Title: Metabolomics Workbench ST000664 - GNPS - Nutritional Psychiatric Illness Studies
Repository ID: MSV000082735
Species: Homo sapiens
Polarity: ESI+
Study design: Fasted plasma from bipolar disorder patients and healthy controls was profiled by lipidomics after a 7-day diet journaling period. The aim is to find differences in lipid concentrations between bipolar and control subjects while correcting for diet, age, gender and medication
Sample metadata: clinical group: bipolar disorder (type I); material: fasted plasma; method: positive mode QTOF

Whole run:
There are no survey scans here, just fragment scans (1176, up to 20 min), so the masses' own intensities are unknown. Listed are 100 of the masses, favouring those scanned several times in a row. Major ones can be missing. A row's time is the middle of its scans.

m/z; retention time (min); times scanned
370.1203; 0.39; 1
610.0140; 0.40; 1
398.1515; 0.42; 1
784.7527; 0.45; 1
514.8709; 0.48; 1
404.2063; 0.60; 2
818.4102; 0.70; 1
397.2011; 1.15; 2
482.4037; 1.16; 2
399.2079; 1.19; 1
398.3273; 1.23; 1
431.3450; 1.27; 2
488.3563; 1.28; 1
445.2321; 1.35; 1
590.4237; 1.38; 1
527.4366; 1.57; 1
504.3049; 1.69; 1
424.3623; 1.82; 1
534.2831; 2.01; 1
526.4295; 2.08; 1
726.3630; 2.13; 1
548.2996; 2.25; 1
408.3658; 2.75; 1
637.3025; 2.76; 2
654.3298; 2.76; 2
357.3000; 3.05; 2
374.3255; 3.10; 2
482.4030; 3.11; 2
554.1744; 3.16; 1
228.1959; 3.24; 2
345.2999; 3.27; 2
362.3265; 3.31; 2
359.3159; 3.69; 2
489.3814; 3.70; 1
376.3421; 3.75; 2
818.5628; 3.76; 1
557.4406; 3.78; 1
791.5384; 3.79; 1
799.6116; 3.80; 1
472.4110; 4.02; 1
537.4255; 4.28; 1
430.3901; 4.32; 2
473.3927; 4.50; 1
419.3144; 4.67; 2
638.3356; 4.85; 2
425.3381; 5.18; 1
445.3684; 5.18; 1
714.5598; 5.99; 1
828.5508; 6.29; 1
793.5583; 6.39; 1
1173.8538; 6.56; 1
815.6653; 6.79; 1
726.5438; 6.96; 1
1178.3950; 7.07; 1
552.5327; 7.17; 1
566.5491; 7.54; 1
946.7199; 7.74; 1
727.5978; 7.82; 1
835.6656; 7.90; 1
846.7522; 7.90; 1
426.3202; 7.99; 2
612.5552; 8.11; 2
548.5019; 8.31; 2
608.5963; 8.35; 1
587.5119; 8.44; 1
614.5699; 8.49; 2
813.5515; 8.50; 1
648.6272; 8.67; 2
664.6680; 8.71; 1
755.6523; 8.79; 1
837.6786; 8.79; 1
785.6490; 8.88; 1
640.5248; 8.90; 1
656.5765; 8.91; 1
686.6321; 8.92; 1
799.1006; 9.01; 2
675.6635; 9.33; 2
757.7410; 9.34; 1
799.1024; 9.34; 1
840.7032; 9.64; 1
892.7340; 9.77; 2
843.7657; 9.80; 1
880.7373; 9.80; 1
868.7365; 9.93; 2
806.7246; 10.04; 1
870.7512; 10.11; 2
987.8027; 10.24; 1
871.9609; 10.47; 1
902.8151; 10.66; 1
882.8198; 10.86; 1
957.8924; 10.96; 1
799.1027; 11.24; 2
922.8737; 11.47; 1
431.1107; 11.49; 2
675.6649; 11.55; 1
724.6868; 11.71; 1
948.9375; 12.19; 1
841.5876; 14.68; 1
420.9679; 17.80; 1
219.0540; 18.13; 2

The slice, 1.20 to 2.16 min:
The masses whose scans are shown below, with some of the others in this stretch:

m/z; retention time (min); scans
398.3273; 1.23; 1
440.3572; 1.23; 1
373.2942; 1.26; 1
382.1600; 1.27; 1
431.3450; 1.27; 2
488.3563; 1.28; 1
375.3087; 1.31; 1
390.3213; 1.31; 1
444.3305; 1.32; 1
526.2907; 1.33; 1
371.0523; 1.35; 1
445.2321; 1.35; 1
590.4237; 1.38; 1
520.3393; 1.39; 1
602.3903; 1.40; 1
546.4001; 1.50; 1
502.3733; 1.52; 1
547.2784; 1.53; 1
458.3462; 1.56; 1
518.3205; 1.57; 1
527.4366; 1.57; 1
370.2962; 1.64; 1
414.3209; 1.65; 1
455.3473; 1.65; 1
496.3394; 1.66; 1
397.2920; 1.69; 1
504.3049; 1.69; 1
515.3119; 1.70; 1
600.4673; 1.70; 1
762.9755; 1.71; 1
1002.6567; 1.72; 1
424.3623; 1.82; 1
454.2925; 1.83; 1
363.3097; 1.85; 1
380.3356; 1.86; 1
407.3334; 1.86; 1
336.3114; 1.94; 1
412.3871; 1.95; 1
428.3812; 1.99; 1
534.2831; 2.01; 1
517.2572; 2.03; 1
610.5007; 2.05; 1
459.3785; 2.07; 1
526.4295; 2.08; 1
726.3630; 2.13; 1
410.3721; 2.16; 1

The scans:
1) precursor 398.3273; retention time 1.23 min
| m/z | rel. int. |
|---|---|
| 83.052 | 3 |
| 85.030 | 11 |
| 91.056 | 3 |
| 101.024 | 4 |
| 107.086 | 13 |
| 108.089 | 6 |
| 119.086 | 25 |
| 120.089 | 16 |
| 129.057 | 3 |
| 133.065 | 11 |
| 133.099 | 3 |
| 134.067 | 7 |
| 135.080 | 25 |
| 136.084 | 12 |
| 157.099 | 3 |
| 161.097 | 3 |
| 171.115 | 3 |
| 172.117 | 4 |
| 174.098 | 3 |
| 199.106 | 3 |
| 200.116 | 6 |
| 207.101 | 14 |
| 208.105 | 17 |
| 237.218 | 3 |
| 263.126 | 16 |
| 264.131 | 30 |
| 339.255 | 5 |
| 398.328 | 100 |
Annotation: Ion formula probably C23H44NO4+.

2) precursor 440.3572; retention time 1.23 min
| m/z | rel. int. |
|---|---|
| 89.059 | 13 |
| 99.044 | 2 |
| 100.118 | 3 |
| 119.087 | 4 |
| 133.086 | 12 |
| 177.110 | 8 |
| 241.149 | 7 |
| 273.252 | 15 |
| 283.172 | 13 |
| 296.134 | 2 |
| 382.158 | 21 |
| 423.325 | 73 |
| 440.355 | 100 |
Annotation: Composition C22H50NO7+; not identified further. A better scan would help confirm this.

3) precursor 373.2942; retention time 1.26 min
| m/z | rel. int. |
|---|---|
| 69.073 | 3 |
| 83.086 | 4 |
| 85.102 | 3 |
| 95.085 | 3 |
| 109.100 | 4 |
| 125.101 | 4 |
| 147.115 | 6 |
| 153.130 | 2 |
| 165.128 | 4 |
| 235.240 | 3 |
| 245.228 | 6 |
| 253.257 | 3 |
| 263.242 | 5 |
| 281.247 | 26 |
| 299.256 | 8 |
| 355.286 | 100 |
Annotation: A weak lead: MG 18:1;O, C21H40O5, [M+H]+.
Peak assignments:
- m/z 83.086 C6H11+
- m/z 245.228 C18H29+
- m/z 281.247 C18H33O2+ (loss of C3H8O3)
- m/z 355.286 C21H39O4+ (loss of H2O)

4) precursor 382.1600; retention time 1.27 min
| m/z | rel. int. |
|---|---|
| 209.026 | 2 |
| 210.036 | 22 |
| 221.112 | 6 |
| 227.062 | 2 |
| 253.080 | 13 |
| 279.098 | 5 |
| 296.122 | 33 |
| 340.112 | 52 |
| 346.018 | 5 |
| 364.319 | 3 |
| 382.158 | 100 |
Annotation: Likely CC(C)OC(=O)NC(C(=O)NC(C)c1nc2ccc(F)cc2s1)C(C)C (C18H24FN3O3S, [M+H]+).
Peak assignments:
- m/z 279.098 C14H16FN2OS+ (*C(C(=O)NC(C)c1nc2ccc(F)cc2s1)C(C)C)
- m/z 340.112 C15H19FN3O3S+ (loss of C3H6)
- m/z 382.158 precursor
Structure candidates for C18H24FN3O3S [M+H]+, most likely first:
- CC(C)OC(=O)NC(C(=O)NC(C)c1nc2ccc(F)cc2s1)C(C)C (79%)
- something else (21%)

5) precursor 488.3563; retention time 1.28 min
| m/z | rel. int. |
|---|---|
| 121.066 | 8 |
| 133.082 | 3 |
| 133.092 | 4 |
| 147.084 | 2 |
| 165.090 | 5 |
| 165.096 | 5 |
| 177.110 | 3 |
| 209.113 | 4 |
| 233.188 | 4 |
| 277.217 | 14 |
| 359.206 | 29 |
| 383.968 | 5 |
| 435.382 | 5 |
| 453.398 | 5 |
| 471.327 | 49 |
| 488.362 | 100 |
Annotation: Composition C26H50NO7+; not identified further. A better scan would help confirm this.

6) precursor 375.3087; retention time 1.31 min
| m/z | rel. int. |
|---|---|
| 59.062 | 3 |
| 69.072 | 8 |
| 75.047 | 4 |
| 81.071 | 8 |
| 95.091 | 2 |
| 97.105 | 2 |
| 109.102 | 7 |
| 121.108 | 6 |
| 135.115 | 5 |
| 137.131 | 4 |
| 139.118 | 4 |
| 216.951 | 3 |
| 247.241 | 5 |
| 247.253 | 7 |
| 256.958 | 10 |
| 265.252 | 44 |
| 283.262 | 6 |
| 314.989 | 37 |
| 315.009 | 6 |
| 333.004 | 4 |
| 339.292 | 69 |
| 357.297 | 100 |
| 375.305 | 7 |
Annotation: Composition C21H43O5+; not identified further. This ion alone may not settle the call.

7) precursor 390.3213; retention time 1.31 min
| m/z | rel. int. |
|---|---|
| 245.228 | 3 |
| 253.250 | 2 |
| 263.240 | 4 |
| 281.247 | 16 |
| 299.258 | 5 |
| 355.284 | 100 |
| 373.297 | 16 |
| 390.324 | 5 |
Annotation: Comes out with scan 3, and the two masses fit one molecule, C21H40O5, as [M+H]+ there and [M+NH4]+ here. That would make the ion C21H44NO5+.
Peak assignments:
- m/z 281.247 C18H33O2+
- m/z 299.258 C18H35O3+ (loss of C3H9NO2)
- m/z 355.284 C21H39O4+ (loss of H2O + NH3)
- m/z 373.297 C21H41O5+ (loss of NH3)
- m/z 390.324 precursor

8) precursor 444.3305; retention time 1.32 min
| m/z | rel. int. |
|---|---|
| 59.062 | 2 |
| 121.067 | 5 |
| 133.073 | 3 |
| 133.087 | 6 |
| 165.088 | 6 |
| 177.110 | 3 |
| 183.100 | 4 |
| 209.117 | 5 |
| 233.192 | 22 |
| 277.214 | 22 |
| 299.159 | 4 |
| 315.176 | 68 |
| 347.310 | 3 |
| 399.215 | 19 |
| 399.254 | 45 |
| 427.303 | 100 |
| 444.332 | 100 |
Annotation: Composition C24H46NO6+; not identified further. A better scan would help confirm this.

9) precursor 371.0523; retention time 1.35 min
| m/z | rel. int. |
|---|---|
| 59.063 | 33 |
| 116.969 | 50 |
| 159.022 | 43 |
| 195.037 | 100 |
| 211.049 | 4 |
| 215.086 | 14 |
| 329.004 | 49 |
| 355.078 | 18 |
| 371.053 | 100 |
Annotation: Reads as metal adduct ion. A better scan would help confirm this.

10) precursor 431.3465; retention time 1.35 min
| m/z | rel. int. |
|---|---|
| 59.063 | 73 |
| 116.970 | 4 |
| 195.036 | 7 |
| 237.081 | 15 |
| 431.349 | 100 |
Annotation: Composition C23H47N2O5+; not identified further. This ion alone may not settle the call.

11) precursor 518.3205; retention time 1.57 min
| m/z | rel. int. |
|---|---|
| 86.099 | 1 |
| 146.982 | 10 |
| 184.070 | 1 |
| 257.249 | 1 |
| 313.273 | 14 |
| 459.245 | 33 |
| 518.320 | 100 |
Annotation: A weak lead: LPC 16:0, C24H50NO7P, [M+Na]+.
Peak assignments:
- m/z 146.982 C2H5NaO4P+
- m/z 313.273 C19H37O3+
- m/z 459.245 C21H41NaO7P+ (loss of C3H9N)
- m/z 518.320 precursor

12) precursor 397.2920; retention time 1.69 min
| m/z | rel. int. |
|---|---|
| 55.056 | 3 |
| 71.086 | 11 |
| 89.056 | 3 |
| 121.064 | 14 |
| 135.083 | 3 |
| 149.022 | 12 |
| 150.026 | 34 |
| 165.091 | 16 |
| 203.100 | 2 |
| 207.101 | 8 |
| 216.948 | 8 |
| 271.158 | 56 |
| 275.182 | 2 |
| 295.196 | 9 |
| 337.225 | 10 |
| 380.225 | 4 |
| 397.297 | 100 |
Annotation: Ion formula probably C23H41O5+. A better scan would help confirm this.

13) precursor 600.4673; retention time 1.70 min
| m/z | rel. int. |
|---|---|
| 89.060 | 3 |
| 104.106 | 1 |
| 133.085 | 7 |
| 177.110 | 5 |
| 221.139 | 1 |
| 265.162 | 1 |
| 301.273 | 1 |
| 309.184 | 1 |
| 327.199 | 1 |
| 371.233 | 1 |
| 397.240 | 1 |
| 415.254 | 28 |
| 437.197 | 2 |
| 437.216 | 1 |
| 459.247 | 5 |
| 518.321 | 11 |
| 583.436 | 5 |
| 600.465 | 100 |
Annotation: Composition C30H66NO10+; not identified further. A better scan would help confirm this.

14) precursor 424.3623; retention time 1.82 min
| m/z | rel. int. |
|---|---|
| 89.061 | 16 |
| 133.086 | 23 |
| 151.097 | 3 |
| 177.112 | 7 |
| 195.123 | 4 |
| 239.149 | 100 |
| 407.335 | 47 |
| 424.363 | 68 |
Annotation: Likely Laureth-5, CCCCCCCCCCCCOCCOCCOCCOCCOCCO or a close isomer (C22H46O6, [M+NH4]+). Class: Organooxygen compounds.
Peak assignments:
- m/z 239.149 C10H23O6+
- m/z 407.335 C22H47O6+ (loss of NH3)
- m/z 424.363 precursor

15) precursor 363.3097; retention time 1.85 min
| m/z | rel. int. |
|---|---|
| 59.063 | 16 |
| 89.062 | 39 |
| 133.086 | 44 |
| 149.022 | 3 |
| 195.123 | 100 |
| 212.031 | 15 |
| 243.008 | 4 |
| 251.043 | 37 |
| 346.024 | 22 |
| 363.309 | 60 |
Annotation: Likely formula C20H42O5 ([M+H]+, ion C20H43O5+). Class: Organooxygen compounds. A better scan would help confirm this.
Peak assignments:
- m/z 195.123 C8H19O5+
- m/z 363.309 precursor
Structure candidates for C20H42O5 [M+H]+, most likely first:
- 3,6,9,12-Tetraoxatetracosan-1-ol, CCCCCCCCCCCCOCCOCCOCCOCCO (14%)
- 2-[2-[2-(2-dodecan-2-yloxyethoxy)ethoxy]ethoxy]ethanol, CCCCCCCCCCC(C)OCCOCCOCCOCCO (3%)
- something else (83%)

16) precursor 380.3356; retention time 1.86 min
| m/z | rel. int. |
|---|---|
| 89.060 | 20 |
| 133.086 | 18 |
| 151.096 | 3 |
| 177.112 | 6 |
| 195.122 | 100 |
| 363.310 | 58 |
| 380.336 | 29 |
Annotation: Comes out with scan 15, and the two masses fit one molecule, C20H42O5, as [M+H]+ there and [M+NH4]+ here. Likely 3,6,9,12-Tetraoxatetracosan-1-ol, CCCCCCCCCCCCOCCOCCOCCOCCO or a close isomer (C20H42O5, [M+NH4]+). Class: Organooxygen compounds.
Peak assignments:
- m/z 195.122 C8H19O5+
- m/z 363.310 C20H43O5+ (loss of NH3)
- m/z 380.336 precursor

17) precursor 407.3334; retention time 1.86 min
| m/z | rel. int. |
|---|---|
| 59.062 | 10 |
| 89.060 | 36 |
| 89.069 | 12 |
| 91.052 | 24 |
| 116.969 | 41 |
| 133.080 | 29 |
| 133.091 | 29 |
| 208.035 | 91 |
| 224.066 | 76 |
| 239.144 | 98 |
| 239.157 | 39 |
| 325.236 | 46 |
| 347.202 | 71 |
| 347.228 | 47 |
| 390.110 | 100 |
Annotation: Comes out with scan 14, and together they fit one molecule, C22H46O6, as [M+NH4]+ there and [M+H]+ here. So this ion is probably C22H47O6+.

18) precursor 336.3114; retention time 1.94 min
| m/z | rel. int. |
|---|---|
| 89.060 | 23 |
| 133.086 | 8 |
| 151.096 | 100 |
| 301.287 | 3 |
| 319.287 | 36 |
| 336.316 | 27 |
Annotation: Tentatively Triethylene Glycol Monododecyl Ether, CCCCCCCCCCCCOCCOCCOCCO or a related isomer (C18H38O4, [M+NH4]+). Class: Organooxygen compounds.
Peak assignments:
- m/z 151.096 C6H15O4+
- m/z 319.287 C18H39O4+ (loss of NH3)

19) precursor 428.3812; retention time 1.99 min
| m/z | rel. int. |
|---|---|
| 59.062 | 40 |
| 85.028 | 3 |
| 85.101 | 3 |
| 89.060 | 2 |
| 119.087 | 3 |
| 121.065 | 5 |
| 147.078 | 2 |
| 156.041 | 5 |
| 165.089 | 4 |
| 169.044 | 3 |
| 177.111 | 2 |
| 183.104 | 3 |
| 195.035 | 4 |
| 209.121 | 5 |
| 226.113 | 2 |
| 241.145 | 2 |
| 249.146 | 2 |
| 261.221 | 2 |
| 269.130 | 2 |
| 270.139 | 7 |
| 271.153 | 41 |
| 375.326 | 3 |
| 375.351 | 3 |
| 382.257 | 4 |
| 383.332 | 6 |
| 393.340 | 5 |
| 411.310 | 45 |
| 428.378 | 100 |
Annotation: Fragments with one fitting formula: 119.087 C9H11+, 85.101 C6H13+, 85.028 C4H5O2+.

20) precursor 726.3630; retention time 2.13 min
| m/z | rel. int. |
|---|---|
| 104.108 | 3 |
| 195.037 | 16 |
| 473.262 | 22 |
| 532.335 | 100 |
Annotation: Formula candidates: C43H52NO9+ 0.10.

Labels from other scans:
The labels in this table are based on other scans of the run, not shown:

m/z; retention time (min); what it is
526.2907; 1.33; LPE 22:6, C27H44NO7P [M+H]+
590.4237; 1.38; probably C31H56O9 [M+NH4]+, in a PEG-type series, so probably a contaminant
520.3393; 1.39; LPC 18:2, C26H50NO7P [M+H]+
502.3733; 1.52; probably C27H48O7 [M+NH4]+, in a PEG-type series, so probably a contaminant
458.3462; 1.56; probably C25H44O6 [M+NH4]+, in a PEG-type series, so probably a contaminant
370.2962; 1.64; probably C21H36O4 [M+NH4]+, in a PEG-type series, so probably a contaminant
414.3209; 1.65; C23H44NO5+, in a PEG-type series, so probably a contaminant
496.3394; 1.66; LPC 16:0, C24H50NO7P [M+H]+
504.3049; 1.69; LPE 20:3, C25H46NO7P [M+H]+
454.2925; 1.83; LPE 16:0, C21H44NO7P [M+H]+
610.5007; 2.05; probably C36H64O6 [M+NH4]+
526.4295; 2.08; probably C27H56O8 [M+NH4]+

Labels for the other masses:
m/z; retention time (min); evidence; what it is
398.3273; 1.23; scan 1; tentatively C23H44NO4+
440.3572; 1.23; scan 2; probably C22H50NO7+
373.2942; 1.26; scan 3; tentatively MG 18:1;O, C21H40O5 [M+H]+
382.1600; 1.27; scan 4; likely CC(C)OC(=O)NC(C(=O)NC(C)c1nc2ccc(F)cc2s1)C(C)C, C18H24FN3O3S [M+H]+
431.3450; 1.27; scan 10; probably C23H47N2O5+
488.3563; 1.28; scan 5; probably C26H50NO7+
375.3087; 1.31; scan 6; probably C21H43O5+
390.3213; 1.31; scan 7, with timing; probably [M+NH4]+ of the molecule that gives 373.2942 (tentatively MG 18:1;O)
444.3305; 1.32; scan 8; probably C24H46NO6+
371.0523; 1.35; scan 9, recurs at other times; probably a metal adduct ion (perhaps background, or a peak's tail)
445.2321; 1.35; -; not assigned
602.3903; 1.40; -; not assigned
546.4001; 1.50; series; likely a PEG-type polymer or detergent, one of a series with steps of C2H4O
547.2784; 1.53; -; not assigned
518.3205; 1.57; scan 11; tentatively LPC 16:0, C24H50NO7P [M+Na]+
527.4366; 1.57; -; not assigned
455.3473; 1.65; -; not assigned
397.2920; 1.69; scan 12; tentatively C23H41O5+
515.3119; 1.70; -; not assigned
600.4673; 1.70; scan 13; probably C30H66NO10+
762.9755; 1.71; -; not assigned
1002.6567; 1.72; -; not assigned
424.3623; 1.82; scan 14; likely Laureth-5 or an isomer, C22H46O6 [M+NH4]+, usually a lab contaminant
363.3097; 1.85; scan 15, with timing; probably [M+H]+ of the molecule that gives 380.3356 (likely 3,6,9,12-Tetraoxatetracosan-1-ol or an isomer), usually a lab contaminant
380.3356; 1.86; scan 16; likely 3,6,9,12-Tetraoxatetracosan-1-ol or an isomer, C20H42O5 [M+NH4]+, usually a lab contaminant
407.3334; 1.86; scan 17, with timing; probably [M+H]+ of the molecule that gives 424.3623 (likely Laureth-5 or an isomer), usually a lab contaminant
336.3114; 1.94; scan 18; tentatively Triethylene Glycol Monododecyl Ether or an isomer, C18H38O4 [M+NH4]+, usually a lab contaminant
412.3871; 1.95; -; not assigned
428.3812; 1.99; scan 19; not assigned
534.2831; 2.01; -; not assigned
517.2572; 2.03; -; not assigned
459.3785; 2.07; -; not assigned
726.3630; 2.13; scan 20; not assigned
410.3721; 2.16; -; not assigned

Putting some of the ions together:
- At 1.26 min, 2 masses probably come from one molecule, tentatively MG 18:1;O (C21H40O5): 373.2942 [M+H]+ and 390.3213 [M+NH4]+.
- At 1.82 min, 2 masses probably come from one molecule, likely Laureth-5 or an isomer (C22H46O6), usually a lab contaminant: 424.3623 [M+NH4]+ and 407.3334 [M+H]+.
- At 1.86 min, 2 masses probably come from one molecule, likely 3,6,9,12-Tetraoxatetracosan-1-ol or an isomer (C20H42O5), usually a lab contaminant: 380.3356 [M+NH4]+ and 363.3097 [M+H]+.